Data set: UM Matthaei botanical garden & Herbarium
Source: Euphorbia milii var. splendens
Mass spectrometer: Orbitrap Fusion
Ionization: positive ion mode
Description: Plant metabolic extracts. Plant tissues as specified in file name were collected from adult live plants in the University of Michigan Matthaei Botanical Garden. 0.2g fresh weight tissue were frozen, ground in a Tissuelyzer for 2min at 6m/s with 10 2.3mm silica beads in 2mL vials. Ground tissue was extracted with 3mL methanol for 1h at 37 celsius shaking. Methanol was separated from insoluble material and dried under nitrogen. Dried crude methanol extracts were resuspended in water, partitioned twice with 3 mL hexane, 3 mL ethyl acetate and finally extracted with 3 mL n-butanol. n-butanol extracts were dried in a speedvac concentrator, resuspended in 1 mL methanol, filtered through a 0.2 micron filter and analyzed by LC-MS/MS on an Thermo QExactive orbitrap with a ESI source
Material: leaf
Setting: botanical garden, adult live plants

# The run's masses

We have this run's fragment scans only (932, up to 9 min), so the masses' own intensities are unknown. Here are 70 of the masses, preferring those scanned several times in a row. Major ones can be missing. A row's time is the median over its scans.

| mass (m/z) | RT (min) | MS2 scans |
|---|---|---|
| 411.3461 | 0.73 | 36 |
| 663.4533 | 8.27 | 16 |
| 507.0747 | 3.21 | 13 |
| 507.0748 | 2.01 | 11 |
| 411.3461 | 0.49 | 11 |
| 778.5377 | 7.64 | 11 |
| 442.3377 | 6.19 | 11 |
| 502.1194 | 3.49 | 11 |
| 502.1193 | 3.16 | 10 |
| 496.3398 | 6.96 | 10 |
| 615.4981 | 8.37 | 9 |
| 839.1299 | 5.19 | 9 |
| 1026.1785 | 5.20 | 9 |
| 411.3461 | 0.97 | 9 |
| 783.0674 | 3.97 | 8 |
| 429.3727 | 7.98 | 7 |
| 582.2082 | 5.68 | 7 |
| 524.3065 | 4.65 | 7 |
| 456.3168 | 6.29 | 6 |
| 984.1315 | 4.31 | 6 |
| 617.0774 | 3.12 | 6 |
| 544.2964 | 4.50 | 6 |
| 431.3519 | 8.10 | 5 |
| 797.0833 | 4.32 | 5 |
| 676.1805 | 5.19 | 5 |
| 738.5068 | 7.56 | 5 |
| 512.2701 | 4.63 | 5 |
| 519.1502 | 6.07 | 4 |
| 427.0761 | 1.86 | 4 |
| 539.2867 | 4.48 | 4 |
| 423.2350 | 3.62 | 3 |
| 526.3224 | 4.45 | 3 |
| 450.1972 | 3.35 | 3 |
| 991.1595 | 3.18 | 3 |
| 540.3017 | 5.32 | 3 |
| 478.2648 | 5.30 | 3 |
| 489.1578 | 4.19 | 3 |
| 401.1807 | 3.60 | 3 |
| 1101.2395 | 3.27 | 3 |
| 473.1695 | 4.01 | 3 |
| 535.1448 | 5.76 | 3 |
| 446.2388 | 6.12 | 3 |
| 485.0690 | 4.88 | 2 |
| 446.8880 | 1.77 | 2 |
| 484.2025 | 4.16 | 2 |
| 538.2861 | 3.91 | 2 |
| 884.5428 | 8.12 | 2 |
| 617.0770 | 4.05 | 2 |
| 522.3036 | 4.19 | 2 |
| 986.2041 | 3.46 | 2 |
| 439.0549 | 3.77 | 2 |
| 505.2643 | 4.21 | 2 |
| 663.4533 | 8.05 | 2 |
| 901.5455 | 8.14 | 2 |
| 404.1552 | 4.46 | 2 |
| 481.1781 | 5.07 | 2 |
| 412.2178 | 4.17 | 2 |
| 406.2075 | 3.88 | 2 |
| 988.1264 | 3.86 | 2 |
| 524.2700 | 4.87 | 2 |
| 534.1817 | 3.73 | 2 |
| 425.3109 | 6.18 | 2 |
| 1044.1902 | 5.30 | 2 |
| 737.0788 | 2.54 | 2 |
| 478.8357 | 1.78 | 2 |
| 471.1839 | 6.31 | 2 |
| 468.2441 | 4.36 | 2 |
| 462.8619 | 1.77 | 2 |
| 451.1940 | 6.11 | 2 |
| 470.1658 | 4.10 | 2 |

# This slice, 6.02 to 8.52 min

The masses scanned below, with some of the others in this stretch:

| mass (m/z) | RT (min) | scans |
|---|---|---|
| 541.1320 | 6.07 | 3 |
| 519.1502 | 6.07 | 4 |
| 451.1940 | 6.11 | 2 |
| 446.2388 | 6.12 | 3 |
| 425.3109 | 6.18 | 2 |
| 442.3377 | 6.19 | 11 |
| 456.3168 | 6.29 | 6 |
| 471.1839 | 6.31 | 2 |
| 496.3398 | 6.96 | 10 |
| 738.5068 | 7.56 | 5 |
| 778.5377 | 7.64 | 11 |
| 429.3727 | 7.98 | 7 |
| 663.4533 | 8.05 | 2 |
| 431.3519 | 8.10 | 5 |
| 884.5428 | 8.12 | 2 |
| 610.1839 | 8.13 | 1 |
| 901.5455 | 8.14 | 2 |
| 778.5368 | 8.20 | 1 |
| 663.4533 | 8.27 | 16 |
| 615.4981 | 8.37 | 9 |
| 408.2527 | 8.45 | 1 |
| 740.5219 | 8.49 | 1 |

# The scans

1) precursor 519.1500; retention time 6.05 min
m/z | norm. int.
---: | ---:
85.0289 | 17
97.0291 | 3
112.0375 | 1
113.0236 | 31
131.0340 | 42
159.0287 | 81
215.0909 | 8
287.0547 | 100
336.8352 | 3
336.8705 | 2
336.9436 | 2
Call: Tentatively CCCCOC(=O)C1OC(Oc2c(-c3ccc(O)cc3)oc3cc(O)cc(O)c3c2=O)C(O)C(O)C1O or a related isomer (C25H26O12, [M+H]+).
Peak formulas, by exact mass:
85.0289 = C4H5O2+
113.0236 = C5H5O3+
131.0340 = C5H7O4+
159.0287 = C6H7O5+
215.0909 = C10H15O5+
287.0547 = C15H11O6+

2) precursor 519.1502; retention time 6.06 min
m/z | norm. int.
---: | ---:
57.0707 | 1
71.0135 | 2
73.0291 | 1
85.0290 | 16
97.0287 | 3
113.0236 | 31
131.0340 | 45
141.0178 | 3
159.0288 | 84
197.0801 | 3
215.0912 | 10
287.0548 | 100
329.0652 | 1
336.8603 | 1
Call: Composition C25H27O12+; not identified further. Class: Flavonoids.
Peak formulas, by exact mass:
85.0290 = C4H5O2+
113.0236 = C5H5O3+
131.0340 = C5H7O4+
159.0288 = C6H7O5+
215.0912 = C10H15O5+
287.0548 = C15H11O6+

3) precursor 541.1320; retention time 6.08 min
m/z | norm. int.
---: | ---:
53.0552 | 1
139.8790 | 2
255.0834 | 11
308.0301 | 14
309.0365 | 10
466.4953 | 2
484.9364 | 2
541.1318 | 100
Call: Elutes with scan 1, and the two masses fit one molecule, C25H26O12, as [M+H]+ there and [M+Na]+ here. Tentatively CCCCOC(=O)C1OC(Oc2c(-c3ccc(O)cc3)oc3cc(O)cc(O)c3c2=O)C(O)C(O)C1O or a related isomer (C25H26O12, [M+Na]+).
Possible structures for C25H26O12 [M+Na]+ (probability):
CCCCOC(=O)C1OC(Oc2c(-c3ccc(O)cc3)oc3cc(O)cc(O)c3c2=O)C(O)C(O)C1O (0.16)
CCCC(=O)OCC1OC(Oc2c(-c3ccc(O)cc3)oc3cc(O)cc(O)c3c2=O)C(O)C(O)C1O (in silico) (0.10)
other (0.74)
Peak formulas, by exact mass:
255.0834 = C10H16NaO6+
308.0301 = C15H9NaO6+•
309.0365 = C15H10NaO6+
541.1318 = C25H26NaO12+ precursor

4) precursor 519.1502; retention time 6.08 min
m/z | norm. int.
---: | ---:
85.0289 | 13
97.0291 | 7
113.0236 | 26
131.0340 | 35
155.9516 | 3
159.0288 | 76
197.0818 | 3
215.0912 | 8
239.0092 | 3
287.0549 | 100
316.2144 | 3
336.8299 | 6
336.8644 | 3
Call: Tentatively CCCCOC(=O)C1OC(Oc2c(-c3ccc(O)cc3)oc3cc(O)cc(O)c3c2=O)C(O)C(O)C1O or a related isomer (C25H26O12, [M+H]+). Class: Flavonoids.
Peak formulas, by exact mass:
85.0289 = C4H5O2+
97.0291 = C5H5O2+
113.0236 = C5H5O3+
131.0340 = C5H7O4+
159.0288 = C6H7O5+
215.0912 = C10H15O5+
287.0549 = C15H11O6+

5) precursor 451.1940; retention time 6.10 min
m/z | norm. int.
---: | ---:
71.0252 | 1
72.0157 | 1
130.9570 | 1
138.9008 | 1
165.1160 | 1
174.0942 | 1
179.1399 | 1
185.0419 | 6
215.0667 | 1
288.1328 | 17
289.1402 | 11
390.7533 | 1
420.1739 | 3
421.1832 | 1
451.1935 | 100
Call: Tentatively CCCCOCC=Cc1cc(OC)c(OC2OC(CO)C(O)C(O)C2O)c(OC)c1 or a related isomer (C21H32O9, [M+Na]+). Class: Organooxygen compounds.
Peak formulas, by exact mass:
179.1399 = C10H20NaO+
185.0419 = C6H10NaO5+
288.1328 = C15H21NaO4+•
421.1832 = C20H30NaO8+ (loss of CH2O)
451.1935 = C21H32NaO9+ precursor

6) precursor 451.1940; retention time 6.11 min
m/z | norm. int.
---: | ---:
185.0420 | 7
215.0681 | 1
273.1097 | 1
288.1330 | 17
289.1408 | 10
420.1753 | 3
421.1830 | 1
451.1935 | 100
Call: Tentatively CCCCOCC=Cc1cc(OC)c(OC2OC(CO)C(O)C(O)C2O)c(OC)c1 or a related isomer (C21H32O9, [M+Na]+). Class: Organooxygen compounds.
Peak formulas, by exact mass:
185.0420 = C6H10NaO5+
215.0681 = C11H12NaO3+
288.1330 = C15H21NaO4+•
289.1408 = C15H22NaO4+
420.1753 = C20H29NaO8+•
421.1830 = C20H30NaO8+ (loss of CH2O)
451.1935 = C21H32NaO9+ precursor

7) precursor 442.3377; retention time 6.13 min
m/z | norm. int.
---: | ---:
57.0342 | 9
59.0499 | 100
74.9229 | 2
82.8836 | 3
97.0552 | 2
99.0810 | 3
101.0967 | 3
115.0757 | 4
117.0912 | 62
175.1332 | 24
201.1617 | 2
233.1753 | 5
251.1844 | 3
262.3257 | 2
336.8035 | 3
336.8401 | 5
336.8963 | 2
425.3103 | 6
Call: [M+NH4]+ of C21H44O8, probably PPG (7), CC(O)COC(C)COC(C)COC(C)COC(C)COC(C)COC(C)CO. Class: Organooxygen compounds.
Possible structures for C21H44O8 [M+NH4]+ (probability):
PPG (7), CC(O)COC(C)COC(C)COC(C)COC(C)COC(C)COC(C)CO (0.86)
CC(O)COCC(C)OCC(C)OCC(C)OCC(C)OCC(C)OCC(C)O (0.03)
other (0.11)
Peak formulas, by exact mass:
57.0342 = C3H5O+
59.0499 = C3H7O+
117.0912 = C6H13O2+
175.1332 = C9H19O3+
233.1753 = C12H25O4+
425.3103 = C21H45O8+ (loss of NH3)

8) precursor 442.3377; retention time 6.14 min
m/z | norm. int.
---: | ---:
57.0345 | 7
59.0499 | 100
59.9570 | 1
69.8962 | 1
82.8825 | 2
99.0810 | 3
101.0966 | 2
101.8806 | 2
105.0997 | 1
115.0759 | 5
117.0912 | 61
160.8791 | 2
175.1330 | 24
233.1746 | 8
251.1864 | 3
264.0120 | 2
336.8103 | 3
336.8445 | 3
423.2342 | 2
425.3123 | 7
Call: [M+NH4]+ of C21H44O8, probably PPG (7), CC(O)COC(C)COC(C)COC(C)COC(C)COC(C)COC(C)CO. Class: Organooxygen compounds.
Possible structures for C21H44O8 [M+NH4]+ (probability):
PPG (7), CC(O)COC(C)COC(C)COC(C)COC(C)COC(C)COC(C)CO (0.86)
CC(O)COCC(C)OCC(C)OCC(C)OCC(C)OCC(C)OCC(C)O (0.03)
other (0.11)
Peak formulas, by exact mass:
57.0345 = C3H5O+
59.0499 = C3H7O+
115.0759 = C6H11O2+
117.0912 = C6H13O2+
175.1330 = C9H19O3+
233.1746 = C12H25O4+
425.3123 = C21H45O8+ (loss of NH3)

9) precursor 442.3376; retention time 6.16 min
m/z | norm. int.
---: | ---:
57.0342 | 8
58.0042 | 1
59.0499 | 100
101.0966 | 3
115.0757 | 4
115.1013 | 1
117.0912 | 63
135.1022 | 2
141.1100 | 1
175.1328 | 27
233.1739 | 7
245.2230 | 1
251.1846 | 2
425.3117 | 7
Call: [M+NH4]+ of C21H44O8, probably PPG (7), CC(O)COC(C)COC(C)COC(C)COC(C)COC(C)COC(C)CO. Class: Organooxygen compounds.
Possible structures for C21H44O8 [M+NH4]+ (probability):
PPG (7), CC(O)COC(C)COC(C)COC(C)COC(C)COC(C)COC(C)CO (0.86)
CC(O)COCC(C)OCC(C)OCC(C)OCC(C)OCC(C)OCC(C)O (0.03)
other (0.11)
Peak formulas, by exact mass:
57.0342 = C3H5O+
59.0499 = C3H7O+
115.0757 = C6H11O2+
117.0912 = C6H13O2+
175.1328 = C9H19O3+
425.3117 = C21H45O8+ (loss of NH3)

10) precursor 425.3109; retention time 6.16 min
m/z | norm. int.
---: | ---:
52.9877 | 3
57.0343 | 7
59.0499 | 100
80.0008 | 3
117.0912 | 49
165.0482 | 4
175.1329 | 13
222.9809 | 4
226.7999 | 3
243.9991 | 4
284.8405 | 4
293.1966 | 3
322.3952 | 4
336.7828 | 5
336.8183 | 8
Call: Elutes with scan 7, and together they fit one molecule, C21H44O8, as [M+NH4]+ there and [M+H]+ here. C21H44O8, seen as [M+H]+; assigned to PPG (7), CC(O)COC(C)COC(C)COC(C)COC(C)COC(C)COC(C)CO.
Possible structures for C21H44O8 [M+H]+ (probability):
PPG (7), CC(O)COC(C)COC(C)COC(C)COC(C)COC(C)COC(C)CO (0.94)
other (0.06)
Peak formulas, by exact mass:
57.0343 = C3H5O+
59.0499 = C3H7O+
117.0912 = C6H13O2+
175.1329 = C9H19O3+

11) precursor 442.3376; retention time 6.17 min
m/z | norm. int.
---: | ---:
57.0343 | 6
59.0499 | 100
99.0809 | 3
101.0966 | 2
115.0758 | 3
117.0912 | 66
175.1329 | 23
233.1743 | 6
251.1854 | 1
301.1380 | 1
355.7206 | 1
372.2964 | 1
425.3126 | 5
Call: [M+NH4]+ of C21H44O8, probably PPG (7), CC(O)COC(C)COC(C)COC(C)COC(C)COC(C)COC(C)CO. Class: Organooxygen compounds.
Possible structures for C21H44O8 [M+NH4]+ (probability):
PPG (7), CC(O)COC(C)COC(C)COC(C)COC(C)COC(C)COC(C)CO (0.86)
CC(O)COCC(C)OCC(C)OCC(C)OCC(C)OCC(C)OCC(C)O (0.03)
other (0.11)
Peak formulas, by exact mass:
57.0343 = C3H5O+
59.0499 = C3H7O+
117.0912 = C6H13O2+
175.1329 = C9H19O3+
233.1743 = C12H25O4+

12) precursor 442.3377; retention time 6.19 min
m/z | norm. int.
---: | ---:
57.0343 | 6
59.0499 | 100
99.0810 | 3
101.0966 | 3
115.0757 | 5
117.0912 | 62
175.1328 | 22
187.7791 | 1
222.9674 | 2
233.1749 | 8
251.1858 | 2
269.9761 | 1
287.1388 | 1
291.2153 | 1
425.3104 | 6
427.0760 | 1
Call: [M+NH4]+ of C21H44O8, probably PPG (7), CC(O)COC(C)COC(C)COC(C)COC(C)COC(C)COC(C)CO.
Possible structures for C21H44O8 [M+NH4]+ (probability):
PPG (7), CC(O)COC(C)COC(C)COC(C)COC(C)COC(C)COC(C)CO (0.86)
CC(O)COCC(C)OCC(C)OCC(C)OCC(C)OCC(C)OCC(C)O (0.03)
other (0.11)
Peak formulas, by exact mass:
57.0343 = C3H5O+
59.0499 = C3H7O+
115.0757 = C6H11O2+
117.0912 = C6H13O2+
175.1328 = C9H19O3+
233.1749 = C12H25O4+
425.3104 = C21H45O8+ (loss of NH3)

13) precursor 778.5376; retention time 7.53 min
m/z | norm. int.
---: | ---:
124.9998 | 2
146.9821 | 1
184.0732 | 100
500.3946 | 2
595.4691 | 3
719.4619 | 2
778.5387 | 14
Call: phosphatidylcholine; PC 36:6; C44H76NO8P; [M+H]+.
Peak formulas, by exact mass:
184.0732 = C5H15NO4P+
778.5387 = C44H77NO8P+ precursor

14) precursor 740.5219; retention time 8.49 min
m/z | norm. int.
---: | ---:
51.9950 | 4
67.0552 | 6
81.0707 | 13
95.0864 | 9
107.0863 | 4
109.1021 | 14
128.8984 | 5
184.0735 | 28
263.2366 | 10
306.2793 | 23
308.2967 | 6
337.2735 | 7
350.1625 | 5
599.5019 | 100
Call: Composition C41H75NO8P+; not identified further. Class: Glycerophospholipids.
Peak formulas, by exact mass:
67.0552 = C5H7+
81.0707 = C6H9+
95.0864 = C7H11+
107.0863 = C8H11+
109.1021 = C8H13+
184.0735 = C5H15NO4P+
263.2366 = C18H31O+
306.2793 = C20H36NO+
337.2735 = C21H37O3+
599.5019 = C39H67O4+

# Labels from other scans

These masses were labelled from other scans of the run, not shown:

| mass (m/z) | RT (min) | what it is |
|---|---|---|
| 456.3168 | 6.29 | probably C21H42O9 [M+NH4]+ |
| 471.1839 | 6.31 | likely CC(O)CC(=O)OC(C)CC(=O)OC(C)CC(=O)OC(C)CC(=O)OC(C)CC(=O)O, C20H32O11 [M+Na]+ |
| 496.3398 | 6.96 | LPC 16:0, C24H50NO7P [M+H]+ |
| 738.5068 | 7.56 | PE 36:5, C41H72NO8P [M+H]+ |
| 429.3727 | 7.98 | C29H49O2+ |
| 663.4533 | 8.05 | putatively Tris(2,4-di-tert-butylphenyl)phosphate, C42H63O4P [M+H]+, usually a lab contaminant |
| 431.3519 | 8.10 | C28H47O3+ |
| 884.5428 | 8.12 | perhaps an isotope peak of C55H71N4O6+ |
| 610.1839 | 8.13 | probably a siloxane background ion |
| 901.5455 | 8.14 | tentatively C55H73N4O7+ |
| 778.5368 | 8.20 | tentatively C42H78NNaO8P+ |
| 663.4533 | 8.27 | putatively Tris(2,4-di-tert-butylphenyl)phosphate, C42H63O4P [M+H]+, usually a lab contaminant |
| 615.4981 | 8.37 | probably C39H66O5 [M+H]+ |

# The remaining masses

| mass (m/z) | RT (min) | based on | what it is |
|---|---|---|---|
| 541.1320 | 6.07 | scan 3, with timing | probably [M+Na]+ of the molecule that gives 519.1502 (C25H26O12) |
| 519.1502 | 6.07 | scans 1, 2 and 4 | tentatively CCCCOC(=O)C1OC(Oc2c(-c3ccc(O)cc3)oc3cc(O)cc(O)c3c2=O)C(O)C(O)C1O or an isomer, C25H26O12 [M+H]+ |
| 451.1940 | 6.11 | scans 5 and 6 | tentatively CCCCOCC=Cc1cc(OC)c(OC2OC(CO)C(O)C(O)C2O)c(OC)c1 or an isomer, C21H32O9 [M+Na]+ |
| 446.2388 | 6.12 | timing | probably [M+NH4]+ of the molecule that gives 451.1940 (C21H32O9) |
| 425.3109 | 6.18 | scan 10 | PPG (7), C21H44O8 [M+H]+, usually a lab contaminant |
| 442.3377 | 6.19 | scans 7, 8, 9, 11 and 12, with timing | probably [M+NH4]+ of the molecule that gives 425.3109 (PPG (7)), usually a lab contaminant |
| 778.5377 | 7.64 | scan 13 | PC 36:6, C44H76NO8P [M+H]+ |
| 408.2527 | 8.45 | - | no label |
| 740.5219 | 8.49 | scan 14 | C41H75NO8P+ |

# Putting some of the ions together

- At 6.07 min, 2 masses probably come from one molecule, tentatively CCCCOC(=O)C1OC(Oc2c(-c3ccc(O)cc3)oc3cc(O)cc(O)c3c2=O)C(O)C(O)C1O or an isomer (C25H26O12): 519.1502 [M+H]+ and 541.1320 [M+Na]+.
- At 6.11 min, 2 masses probably come from one molecule, tentatively CCCCOCC=Cc1cc(OC)c(OC2OC(CO)C(O)C(O)C2O)c(OC)c1 or an isomer (C21H32O9): 451.1940 [M+Na]+ and 446.2388 [M+NH4]+.
- At 6.18 min, 2 masses probably come from one molecule, PPG (7) (C21H44O8), usually a lab contaminant: 425.3109 [M+H]+ and 442.3377 [M+NH4]+.